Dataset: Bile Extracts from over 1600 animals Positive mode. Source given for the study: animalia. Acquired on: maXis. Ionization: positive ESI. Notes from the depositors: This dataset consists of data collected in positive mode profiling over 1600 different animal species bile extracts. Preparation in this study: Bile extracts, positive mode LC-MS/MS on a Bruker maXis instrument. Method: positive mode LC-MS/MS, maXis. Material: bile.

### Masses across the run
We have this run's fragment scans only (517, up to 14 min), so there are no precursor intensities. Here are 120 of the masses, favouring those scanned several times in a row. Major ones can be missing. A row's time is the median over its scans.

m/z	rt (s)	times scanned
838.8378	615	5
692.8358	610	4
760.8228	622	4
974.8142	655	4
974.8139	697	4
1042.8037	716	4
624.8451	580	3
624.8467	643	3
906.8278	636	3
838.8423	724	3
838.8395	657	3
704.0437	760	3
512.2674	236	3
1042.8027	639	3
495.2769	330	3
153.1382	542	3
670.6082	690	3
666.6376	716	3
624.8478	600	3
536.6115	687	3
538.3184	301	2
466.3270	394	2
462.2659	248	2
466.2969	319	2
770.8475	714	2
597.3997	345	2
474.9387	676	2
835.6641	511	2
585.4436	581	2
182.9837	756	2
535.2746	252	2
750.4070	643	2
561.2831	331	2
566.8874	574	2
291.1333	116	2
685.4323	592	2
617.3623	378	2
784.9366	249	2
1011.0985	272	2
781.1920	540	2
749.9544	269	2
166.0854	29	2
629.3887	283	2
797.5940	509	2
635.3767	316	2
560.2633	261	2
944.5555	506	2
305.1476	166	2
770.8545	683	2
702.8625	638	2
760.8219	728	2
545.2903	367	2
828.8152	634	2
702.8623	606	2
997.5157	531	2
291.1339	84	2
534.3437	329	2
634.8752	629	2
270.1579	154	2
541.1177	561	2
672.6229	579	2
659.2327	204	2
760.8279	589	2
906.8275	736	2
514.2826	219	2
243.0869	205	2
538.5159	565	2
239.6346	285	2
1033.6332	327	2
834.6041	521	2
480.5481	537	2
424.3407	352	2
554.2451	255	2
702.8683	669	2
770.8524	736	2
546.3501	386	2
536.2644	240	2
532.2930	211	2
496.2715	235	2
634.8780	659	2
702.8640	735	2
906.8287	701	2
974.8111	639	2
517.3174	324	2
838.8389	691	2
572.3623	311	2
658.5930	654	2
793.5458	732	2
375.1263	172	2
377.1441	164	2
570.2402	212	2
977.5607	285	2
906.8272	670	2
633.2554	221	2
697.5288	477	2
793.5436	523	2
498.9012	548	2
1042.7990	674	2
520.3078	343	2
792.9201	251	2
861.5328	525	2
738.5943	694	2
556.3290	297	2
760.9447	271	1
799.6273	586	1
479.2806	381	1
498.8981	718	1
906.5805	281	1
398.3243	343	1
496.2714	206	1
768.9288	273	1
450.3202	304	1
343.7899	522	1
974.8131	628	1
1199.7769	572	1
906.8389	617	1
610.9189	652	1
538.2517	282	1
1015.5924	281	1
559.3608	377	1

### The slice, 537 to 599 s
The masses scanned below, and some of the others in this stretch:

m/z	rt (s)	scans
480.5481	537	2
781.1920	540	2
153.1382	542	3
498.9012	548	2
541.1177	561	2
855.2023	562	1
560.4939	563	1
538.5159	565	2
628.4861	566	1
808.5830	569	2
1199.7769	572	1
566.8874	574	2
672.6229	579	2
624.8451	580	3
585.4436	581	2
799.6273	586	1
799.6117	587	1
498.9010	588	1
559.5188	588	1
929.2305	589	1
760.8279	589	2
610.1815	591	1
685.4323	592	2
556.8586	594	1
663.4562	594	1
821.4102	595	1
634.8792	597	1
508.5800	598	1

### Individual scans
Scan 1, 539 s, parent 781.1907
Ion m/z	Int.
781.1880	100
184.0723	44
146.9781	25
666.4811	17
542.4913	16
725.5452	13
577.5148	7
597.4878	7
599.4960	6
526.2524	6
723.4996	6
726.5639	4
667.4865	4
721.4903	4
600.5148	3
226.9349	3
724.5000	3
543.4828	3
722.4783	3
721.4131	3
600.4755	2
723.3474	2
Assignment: Reads as siloxane background ion. This scan alone may not settle the call. (p = 0.93)

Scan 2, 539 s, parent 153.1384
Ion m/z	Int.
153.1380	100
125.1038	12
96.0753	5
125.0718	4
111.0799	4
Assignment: Composition C9H17N2+; not identified further.

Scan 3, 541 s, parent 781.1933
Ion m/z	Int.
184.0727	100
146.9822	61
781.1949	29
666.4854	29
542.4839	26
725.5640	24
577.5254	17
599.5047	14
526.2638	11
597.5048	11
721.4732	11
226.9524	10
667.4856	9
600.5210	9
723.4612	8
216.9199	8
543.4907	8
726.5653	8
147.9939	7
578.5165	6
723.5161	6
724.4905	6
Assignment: Reads as siloxane background ion. This scan alone may not settle the call. (p = 0.91)

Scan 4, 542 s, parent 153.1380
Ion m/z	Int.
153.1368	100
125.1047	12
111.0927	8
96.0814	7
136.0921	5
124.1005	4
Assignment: Composition C9H17N2+; not identified further. This scan alone may not settle the call.

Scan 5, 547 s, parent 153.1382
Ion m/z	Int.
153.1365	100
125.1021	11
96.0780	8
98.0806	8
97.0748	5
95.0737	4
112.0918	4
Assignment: Composition C9H17N2+; not identified further. This scan alone may not settle the call.

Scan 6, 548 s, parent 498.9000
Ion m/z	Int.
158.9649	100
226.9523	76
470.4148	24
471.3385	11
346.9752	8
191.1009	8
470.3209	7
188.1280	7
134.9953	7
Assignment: Reads as salt cluster ion. (p = 0.80)

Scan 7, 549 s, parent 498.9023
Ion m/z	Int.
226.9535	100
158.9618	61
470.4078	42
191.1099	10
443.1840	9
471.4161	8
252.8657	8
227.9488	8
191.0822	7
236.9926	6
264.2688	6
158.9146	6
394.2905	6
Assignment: Reads as salt cluster ion. (p = 0.80)

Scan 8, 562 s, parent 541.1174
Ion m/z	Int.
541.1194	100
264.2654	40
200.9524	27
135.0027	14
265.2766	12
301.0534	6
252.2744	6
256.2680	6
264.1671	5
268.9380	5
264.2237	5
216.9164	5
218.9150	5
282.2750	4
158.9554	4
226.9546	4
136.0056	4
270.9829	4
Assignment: Reads as siloxane background ion. This scan alone may not settle the call. (p = 0.93)

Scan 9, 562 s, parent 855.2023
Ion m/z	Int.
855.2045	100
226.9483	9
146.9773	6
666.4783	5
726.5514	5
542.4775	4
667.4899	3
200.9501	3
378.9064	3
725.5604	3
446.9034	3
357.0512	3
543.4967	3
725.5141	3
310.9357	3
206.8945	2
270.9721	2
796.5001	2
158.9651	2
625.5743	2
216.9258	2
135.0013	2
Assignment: Best ion formula, uncertain: C42H40NaO18+. This scan alone may not settle the call.

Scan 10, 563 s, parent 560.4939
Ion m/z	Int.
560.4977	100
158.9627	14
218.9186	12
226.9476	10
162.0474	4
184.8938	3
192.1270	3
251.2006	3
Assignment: Reads as inorganic or metal-containing ion. (p = 0.80)

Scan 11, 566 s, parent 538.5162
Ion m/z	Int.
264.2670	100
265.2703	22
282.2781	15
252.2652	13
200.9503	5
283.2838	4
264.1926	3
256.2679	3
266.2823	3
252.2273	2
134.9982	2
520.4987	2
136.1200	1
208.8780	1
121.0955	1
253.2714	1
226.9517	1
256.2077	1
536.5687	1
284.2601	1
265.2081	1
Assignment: Level 3: Cer 18:1;O2/16:0 | C34H67NO3 | [M+H]+. Double-bond positions are not determined.
Peaks:
282.2781 C18H36NO+
264.2670 C18H34N+
252.2652 C17H34N+

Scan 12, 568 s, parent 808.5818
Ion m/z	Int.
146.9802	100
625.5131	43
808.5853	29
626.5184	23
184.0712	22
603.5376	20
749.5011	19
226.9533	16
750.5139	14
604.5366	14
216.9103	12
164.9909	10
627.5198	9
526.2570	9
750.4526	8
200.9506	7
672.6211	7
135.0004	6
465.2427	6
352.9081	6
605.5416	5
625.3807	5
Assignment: Composition C44H84NNaO8P+; not identified further. (p = 0.95). Likely class: Glycerophospholipids.
Peaks:
808.5853 precursor
749.5011 C41H75NaO8P+ loss of C3H9N
672.6211 C42H83NNaO3+ loss of C2HO5P
625.3807 C32H59NaO8P+ loss of C12H25N
164.9909 C2H7NaO5P+
146.9802 C2H5NaO4P+

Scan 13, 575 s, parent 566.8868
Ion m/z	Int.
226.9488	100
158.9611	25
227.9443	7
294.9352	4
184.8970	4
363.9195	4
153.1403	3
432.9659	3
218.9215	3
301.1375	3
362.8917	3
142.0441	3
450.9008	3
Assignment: Reads as salt cluster ion. (p = 0.80)

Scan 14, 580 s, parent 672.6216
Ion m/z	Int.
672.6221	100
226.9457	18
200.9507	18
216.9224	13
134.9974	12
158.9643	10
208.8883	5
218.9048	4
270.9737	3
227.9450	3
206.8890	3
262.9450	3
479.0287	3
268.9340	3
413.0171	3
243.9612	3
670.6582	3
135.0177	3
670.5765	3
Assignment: Reads as inorganic or metal-containing ion. This scan alone may not settle the call. (p = 0.78)

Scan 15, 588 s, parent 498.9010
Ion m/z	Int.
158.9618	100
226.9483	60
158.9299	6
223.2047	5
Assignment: Reads as salt cluster ion. This scan alone may not settle the call. (p = 0.77)

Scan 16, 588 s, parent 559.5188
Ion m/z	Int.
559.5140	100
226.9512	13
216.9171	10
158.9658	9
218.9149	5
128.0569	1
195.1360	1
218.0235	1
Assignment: Reads as inorganic or metal-containing ion. (p = 0.80)

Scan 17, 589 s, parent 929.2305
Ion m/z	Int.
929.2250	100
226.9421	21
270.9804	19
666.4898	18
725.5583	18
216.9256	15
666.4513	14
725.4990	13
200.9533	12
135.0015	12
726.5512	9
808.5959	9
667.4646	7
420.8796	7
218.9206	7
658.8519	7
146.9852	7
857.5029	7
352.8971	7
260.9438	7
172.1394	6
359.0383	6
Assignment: Reads as siloxane background ion. This scan alone may not settle the call. (p = 0.87)

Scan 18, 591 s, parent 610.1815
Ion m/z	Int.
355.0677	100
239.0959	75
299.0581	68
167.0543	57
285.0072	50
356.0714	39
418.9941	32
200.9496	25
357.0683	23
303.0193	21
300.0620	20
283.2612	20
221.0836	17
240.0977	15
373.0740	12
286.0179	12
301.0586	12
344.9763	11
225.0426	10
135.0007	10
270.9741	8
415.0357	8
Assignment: Reads as siloxane background ion. (p = 0.95)

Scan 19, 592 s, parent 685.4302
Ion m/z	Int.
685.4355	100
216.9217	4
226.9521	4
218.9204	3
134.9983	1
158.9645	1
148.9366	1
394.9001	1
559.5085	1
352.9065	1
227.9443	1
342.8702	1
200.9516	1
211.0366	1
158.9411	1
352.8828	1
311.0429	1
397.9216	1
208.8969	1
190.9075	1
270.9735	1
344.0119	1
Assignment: Composition C42H63NaO4P+; not identified further. This ion alone may not settle the call.

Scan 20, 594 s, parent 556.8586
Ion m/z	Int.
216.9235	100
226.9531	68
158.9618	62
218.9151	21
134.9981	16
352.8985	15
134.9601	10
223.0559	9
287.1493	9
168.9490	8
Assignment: Reads as inorganic or metal-containing ion. (p = 0.80)

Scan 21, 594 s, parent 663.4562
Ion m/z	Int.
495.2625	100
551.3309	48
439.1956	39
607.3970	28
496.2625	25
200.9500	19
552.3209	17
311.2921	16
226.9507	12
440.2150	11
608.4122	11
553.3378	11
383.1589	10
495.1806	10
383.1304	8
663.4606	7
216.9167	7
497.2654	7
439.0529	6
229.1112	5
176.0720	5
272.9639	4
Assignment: Best ion formula, uncertain: C42H64O4P+.

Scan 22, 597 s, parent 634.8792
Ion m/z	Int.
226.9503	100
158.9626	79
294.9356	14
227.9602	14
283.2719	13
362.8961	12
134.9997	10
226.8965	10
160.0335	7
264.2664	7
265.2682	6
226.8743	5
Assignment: Reads as salt cluster ion. (p = 0.80)

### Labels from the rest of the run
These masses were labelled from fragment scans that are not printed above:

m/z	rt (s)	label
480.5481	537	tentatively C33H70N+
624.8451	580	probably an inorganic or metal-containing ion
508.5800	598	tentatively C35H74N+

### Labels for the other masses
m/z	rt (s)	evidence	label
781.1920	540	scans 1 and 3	probably a siloxane background ion
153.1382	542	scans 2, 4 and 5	probably C9H17N2+
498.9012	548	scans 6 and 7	probably a salt cluster ion
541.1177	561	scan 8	probably a siloxane background ion
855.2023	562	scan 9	tentatively C42H40NaO18+
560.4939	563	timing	probably [M+Na]+ of the molecule that gives 538.5159 (Cer 18:1;O2/16:0)
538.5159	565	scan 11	Cer 18:1;O2/16:0, C34H67NO3 [M+H]+
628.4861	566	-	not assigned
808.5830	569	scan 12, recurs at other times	C44H84NNaO8P+ (perhaps background, or a peak's tail)
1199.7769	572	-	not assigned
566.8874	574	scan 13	probably a salt cluster ion
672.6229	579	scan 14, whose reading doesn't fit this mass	not assigned
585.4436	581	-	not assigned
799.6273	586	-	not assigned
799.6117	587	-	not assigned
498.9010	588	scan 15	probably a salt cluster ion
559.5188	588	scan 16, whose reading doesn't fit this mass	not assigned
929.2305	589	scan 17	probably a siloxane background ion
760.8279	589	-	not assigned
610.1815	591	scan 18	probably a siloxane background ion
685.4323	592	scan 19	probably C42H63NaO4P+
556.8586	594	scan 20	probably an inorganic or metal-containing ion
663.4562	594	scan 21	tentatively C42H64O4P+
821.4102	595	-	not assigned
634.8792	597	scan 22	probably a salt cluster ion

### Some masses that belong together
- At 565 s, 2 masses probably come from one molecule, Cer 18:1;O2/16:0 (C34H67NO3): 538.5159 [M+H]+ and 560.4939 [M+Na]+.